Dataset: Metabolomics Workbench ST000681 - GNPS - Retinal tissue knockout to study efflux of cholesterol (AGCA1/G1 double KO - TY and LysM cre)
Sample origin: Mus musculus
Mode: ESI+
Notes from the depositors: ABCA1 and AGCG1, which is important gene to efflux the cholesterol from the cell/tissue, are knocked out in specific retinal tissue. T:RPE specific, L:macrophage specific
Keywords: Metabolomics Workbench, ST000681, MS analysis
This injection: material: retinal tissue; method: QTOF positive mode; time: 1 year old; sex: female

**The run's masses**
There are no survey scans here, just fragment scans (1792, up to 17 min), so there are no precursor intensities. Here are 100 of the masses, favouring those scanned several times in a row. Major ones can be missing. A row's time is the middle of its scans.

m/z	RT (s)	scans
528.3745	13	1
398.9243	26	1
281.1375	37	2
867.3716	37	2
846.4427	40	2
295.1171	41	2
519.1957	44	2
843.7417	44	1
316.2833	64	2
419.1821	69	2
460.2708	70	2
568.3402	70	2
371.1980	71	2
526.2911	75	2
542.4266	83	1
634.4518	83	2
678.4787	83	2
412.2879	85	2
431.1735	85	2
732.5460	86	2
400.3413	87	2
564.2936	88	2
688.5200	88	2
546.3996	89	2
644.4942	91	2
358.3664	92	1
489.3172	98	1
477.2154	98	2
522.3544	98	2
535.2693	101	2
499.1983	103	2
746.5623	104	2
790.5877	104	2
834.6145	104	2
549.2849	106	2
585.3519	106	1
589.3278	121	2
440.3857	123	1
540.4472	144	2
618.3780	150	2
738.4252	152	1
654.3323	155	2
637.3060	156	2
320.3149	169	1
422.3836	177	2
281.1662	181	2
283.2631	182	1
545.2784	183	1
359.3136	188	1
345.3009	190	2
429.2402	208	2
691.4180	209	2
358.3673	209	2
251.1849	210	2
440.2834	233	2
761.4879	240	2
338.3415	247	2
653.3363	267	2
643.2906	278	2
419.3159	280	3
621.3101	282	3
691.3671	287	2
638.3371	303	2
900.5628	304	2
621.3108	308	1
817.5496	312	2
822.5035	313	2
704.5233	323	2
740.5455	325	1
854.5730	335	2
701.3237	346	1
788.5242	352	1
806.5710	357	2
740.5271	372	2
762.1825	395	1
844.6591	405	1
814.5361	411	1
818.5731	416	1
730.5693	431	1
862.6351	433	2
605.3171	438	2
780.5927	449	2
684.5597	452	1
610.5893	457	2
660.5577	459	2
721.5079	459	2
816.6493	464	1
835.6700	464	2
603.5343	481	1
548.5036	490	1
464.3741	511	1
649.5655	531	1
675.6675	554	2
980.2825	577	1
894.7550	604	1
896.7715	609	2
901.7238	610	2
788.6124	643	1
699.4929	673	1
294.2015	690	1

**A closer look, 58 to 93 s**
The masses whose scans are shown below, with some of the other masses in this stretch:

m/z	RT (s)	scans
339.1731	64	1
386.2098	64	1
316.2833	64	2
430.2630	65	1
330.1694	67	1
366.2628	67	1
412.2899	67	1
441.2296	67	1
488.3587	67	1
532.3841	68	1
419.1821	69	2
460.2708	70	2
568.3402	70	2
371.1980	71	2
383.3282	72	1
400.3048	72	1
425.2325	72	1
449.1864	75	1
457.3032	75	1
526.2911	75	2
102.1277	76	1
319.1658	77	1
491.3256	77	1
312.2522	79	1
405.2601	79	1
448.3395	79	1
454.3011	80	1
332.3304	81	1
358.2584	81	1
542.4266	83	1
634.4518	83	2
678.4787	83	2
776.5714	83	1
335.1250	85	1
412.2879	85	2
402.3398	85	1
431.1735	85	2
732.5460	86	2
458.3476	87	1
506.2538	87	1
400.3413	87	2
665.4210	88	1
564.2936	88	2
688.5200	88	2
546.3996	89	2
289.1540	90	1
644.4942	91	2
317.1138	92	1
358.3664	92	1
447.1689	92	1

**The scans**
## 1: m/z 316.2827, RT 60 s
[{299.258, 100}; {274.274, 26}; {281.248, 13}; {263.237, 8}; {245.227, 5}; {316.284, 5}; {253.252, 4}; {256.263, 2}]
The ion is C18H38NO3+. Confidence 1.00.
Fragment ions: 316.284: C18H38NO3+ precursor; 299.258: C18H35O3+ (NH3 lost); 281.248: C18H33O2+ (H2O + NH3 lost); 274.274: C16H36NO2+ (C2H2O lost); 263.237: C18H31O+ (2 H2O + NH3 lost); 245.227: C18H29+

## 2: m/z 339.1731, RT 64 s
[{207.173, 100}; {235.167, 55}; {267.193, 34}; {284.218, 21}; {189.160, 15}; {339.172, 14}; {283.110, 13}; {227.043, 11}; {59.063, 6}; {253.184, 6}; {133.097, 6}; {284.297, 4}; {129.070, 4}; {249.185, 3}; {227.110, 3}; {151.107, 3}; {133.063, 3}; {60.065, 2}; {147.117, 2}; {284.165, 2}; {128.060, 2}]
Losses from the precursor: C4H8 to 283.110. Small ions: 133.097 C5H13N2O2+.

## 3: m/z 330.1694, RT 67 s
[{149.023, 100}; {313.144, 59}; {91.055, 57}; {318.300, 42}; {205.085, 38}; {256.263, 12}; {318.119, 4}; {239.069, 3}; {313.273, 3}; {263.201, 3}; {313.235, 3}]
[M+NH4]+ of C19H20O4: Benzyl butyl phthalate, CCCCOC(=O)c1ccccc1C(=O)OCc1ccccc1, or an isomer much like it. Confidence 0.97.
Fragment ions: 313.144: C19H21O4+ (NH3 lost); 205.085: C12H13O3+; 149.023: C8H5O3+; 91.055: C7H7+

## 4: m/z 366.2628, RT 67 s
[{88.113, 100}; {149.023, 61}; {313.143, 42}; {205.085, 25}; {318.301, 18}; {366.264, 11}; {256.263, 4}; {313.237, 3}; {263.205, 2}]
Tentative composition C21H36NO4+. A better scan would help confirm this. Confidence 0.69.
Fragment ions: 366.264: C21H36NO4+ precursor; 149.023: C8H5O3+; 88.113: C5H14N+

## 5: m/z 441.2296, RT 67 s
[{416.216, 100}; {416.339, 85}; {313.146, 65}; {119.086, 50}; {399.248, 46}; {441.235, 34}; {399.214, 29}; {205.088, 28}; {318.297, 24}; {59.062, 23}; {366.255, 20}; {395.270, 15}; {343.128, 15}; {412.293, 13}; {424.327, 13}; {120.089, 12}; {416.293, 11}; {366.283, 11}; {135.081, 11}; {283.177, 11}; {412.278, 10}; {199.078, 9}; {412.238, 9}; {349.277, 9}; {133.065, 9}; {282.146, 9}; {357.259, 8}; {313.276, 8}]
Small ions: 135.081 C9H11O+, 119.086 C9H11+.

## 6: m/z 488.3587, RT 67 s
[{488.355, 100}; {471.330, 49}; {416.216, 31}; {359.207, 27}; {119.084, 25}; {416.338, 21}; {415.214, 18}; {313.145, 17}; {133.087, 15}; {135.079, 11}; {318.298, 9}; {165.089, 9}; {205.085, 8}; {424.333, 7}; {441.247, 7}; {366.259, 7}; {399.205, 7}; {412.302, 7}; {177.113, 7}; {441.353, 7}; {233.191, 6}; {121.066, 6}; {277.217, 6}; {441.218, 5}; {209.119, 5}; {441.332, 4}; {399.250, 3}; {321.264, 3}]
Tentative composition C26H50NO7+. This spectrum alone may not be enough to confirm it.

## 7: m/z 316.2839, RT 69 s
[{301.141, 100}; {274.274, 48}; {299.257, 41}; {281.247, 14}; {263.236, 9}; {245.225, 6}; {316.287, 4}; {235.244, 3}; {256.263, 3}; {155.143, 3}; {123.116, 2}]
The ion is C18H38NO3+. Confidence 1.00.
Fragment ions: 316.287: C18H38NO3+ precursor; 299.257: C18H35O3+ (NH3 lost); 281.247: C18H33O2+ (H2O + NH3 lost); 274.274: C16H36NO2+ (C2H2O lost); 263.236: C18H31O+ (2 H2O + NH3 lost)

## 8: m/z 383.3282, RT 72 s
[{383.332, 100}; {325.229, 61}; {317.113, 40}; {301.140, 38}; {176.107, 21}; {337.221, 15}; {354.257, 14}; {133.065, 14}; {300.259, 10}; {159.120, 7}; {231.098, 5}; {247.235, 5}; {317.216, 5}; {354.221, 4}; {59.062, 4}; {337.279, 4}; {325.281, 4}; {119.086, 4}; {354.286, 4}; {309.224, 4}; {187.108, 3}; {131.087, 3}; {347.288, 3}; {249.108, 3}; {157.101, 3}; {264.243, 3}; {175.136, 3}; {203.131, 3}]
Small ions: 157.101 C12H13+, 119.086 C9H11+.

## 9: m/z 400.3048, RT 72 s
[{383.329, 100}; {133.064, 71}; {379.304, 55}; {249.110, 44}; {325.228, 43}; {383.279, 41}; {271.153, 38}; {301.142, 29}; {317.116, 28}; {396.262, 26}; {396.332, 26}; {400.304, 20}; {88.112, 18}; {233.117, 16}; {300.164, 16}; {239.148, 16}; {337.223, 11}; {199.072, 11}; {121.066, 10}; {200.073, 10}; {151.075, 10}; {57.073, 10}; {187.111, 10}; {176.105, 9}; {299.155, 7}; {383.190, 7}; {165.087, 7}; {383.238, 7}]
Losses from the precursor: NH3 to 383.279. Small ions: 121.066 C8H9O+, 88.112 C5H14N+.

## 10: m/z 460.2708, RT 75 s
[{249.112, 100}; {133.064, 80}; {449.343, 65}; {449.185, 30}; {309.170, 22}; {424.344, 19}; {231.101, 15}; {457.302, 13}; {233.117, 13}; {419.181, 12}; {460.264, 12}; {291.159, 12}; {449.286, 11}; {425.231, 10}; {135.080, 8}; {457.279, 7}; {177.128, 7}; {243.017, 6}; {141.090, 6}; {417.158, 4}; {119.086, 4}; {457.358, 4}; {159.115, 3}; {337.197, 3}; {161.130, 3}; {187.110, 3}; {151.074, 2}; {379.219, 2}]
C26H38NO6+; most likely C26H34O6 as [M+NH4]+. No structure assigned. Confidence 0.78.
Fragment ions: 460.264: C26H38NO6+ precursor; 425.231: C26H33O5+ (H2O + NH3 lost); 309.170: C17H25O5+; 291.159: C17H23O4+; 249.112: C14H17O4+; 233.117: C14H17O3+; 231.101: C14H15O3+; 177.128: C12H17O+; 141.090: C8H13O2+; 135.080: C9H11O+; 133.064: C9H9O+; 119.086: C9H11+

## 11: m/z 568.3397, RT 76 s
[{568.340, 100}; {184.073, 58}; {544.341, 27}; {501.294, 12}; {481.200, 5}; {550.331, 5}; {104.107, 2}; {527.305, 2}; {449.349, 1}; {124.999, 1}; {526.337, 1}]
LPC 22:6, C30H50NO7P, [M+H]+; lysophosphatidylcholine by its class-specific fragments. The chain is known only by its carbons and double bonds.
Fragment ions: 568.340: C30H51NO7P+ precursor; 550.331: C30H49NO6P+ (H2O lost); 184.073: C5H15NO4P+

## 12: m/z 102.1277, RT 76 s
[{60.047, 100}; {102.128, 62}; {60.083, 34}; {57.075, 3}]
Tentative composition C6H16N+. Much of the strong signal is not assigned to this ion.

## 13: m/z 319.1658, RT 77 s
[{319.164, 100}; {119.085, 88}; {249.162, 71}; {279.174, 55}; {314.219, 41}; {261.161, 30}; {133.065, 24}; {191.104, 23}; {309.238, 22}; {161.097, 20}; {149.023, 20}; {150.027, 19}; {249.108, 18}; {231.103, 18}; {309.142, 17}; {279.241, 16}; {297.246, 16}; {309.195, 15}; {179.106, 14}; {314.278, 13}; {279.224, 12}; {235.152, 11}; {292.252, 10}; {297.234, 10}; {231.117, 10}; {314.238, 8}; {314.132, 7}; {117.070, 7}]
Small ions: 119.085 C9H11+, 117.070 C9H9+.

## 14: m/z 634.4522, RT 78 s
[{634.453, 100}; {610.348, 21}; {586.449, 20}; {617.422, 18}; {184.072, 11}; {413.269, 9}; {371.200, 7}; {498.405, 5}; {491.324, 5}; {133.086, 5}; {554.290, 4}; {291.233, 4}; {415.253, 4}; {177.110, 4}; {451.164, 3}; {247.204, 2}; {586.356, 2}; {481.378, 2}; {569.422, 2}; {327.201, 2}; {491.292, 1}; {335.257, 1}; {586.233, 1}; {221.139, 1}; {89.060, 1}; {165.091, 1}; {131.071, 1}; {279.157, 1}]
Losses from the precursor: NH3 to 617.422, CH4S to 586.449. Small ions: 89.060 C4H9O2+.

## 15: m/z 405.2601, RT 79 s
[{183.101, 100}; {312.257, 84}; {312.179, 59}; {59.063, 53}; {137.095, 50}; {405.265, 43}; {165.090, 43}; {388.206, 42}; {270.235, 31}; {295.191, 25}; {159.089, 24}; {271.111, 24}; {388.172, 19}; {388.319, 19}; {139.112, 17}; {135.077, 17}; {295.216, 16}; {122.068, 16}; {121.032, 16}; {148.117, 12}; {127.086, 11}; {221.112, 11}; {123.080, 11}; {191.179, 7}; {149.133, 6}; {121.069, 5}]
Small ions: 149.133 C11H17+, 139.112 C9H15O+.

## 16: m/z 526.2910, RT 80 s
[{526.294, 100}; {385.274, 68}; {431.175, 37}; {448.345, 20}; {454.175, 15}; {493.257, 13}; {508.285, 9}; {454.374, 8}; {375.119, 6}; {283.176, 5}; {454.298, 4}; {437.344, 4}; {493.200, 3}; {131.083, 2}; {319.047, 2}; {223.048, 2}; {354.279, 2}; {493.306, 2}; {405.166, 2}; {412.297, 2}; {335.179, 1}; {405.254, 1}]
Lipid: LPE 22:6 (C27H44NO7P, [M+H]+). Double-bond position and branching are not determined.
Fragment ions: 526.294: C27H45NO7P+ precursor; 508.285: C27H43NO6P+ (H2O lost); 493.257: C26H40NO6P+•; 385.274: C25H37O3+

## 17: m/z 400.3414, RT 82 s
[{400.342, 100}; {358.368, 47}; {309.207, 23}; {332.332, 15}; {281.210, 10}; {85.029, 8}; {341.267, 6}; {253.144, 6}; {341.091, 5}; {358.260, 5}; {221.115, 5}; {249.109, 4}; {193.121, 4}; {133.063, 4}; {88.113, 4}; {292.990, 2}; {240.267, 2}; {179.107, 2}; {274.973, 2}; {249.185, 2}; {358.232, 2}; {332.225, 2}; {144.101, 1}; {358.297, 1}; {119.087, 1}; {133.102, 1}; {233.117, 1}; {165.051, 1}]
The ion is C23H46NO4+.

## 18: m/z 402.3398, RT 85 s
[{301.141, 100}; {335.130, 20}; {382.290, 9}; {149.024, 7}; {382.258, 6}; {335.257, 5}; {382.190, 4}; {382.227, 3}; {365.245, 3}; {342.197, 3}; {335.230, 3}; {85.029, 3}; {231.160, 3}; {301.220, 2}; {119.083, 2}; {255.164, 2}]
Tentative composition C23H46NO4+. The selected precursor is its M+2 isotope peak.

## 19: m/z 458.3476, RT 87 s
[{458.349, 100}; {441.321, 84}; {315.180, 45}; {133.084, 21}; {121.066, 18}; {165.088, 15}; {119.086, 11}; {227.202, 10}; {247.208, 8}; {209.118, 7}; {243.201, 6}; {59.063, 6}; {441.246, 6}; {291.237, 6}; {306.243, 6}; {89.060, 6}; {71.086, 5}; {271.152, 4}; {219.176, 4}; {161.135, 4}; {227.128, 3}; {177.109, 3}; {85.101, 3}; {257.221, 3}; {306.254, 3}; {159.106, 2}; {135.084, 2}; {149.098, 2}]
C25H48NO6+; most likely C25H44O6 as [M+NH4]+. No structure assigned. Confidence 0.95. Class: Benzene and substituted derivatives.
Ranked candidates for C25H44O6 [M+NH4]+: CCCCCCC(C)(C)c1ccc(OCCOCCOCCOCCOCCO)cc1 (0.50); CCCCCCCCCc1ccc(OCCOCCOCCOCCOCCO)cc1 (0.06); CCC(C)CCC(CC)c1ccc(OCCOCCOCCOCCOCCO)cc1 (0.04); CCCCCC(C)(CC)c1ccc(OCCOCCOCCOCCOCCO)cc1 (0.04); not listed (0.36)
Fragment ions: 458.349: C25H48NO6+ precursor; 441.321: C25H45O6+ (NH3 lost); 315.180: C16H27O6+; 227.202: C14H27O2+; 219.176: C15H23O+; 209.118: C12H17O3+; 119.086: C9H11+; 71.086: C5H11+

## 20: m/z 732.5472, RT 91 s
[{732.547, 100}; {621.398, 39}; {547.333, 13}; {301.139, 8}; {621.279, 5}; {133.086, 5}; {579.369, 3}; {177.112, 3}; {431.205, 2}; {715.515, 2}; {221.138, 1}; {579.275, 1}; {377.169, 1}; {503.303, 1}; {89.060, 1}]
Tentative composition C36H78NO13+.

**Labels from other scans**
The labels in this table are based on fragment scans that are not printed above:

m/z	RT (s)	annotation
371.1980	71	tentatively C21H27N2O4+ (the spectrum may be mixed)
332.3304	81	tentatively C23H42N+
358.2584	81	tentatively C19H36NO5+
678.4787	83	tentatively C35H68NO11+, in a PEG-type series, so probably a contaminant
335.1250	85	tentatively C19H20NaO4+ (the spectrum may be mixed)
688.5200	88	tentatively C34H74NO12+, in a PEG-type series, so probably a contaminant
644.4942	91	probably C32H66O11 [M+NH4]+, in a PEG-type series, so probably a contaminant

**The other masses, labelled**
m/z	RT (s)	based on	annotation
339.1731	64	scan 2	no label
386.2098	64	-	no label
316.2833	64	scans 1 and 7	C18H38NO3+
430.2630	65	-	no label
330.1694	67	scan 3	Benzyl butyl phthalate or an isomer, C19H20O4 [M+NH4]+, usually a lab contaminant
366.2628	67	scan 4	tentatively C21H36NO4+
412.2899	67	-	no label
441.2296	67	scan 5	no label
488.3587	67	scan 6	tentatively C26H50NO7+
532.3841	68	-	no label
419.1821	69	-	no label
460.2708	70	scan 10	probably C26H34O6 [M+NH4]+
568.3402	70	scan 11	LPC 22:6, C30H50NO7P [M+H]+
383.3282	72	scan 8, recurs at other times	no label (perhaps background, or a peak's tail)
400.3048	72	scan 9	no label
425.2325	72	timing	probably [M+H-H2O]+ of the molecule that gives 460.2708 (C26H34O6)
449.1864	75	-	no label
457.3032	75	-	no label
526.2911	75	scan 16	LPE 22:6, C27H44NO7P [M+H]+
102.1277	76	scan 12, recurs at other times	tentatively C6H16N+ (the spectrum may be mixed) (perhaps background, or a peak's tail)
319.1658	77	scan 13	no label
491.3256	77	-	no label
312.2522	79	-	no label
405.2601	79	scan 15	no label
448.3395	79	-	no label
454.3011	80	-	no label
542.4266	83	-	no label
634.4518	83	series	probably a PEG-type polymer or detergent, in a series with steps of C2H4O
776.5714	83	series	probably a PEG-type polymer or detergent, in a series with steps of C2H4O
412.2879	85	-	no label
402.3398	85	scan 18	perhaps an isotope peak of C23H46NO4+
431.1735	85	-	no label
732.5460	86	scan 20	tentatively C36H78NO13+, in a PEG-type series, so probably a contaminant
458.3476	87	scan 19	probably C25H44O6 [M+NH4]+, in a PEG-type series, so probably a contaminant
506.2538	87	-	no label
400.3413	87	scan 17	probably C23H46NO4+
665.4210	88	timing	probably [M+K]+ of the molecule that gives 644.4942 (C32H66O11), in a PEG-type series, so probably a contaminant
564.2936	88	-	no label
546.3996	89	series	probably a PEG-type polymer or detergent, in a series with steps of C2H4O
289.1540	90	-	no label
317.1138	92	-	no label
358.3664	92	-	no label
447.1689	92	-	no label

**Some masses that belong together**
- At 70 s, 2 masses probably come from one molecule, C26H34O6: 460.2708 [M+NH4]+ and 425.2325 [M+H-H2O]+.
- At 91 s, 2 masses probably come from one molecule, C32H66O11, in a PEG-type series, so probably a contaminant: 644.4942 [M+NH4]+ and 665.4210 [M+K]+.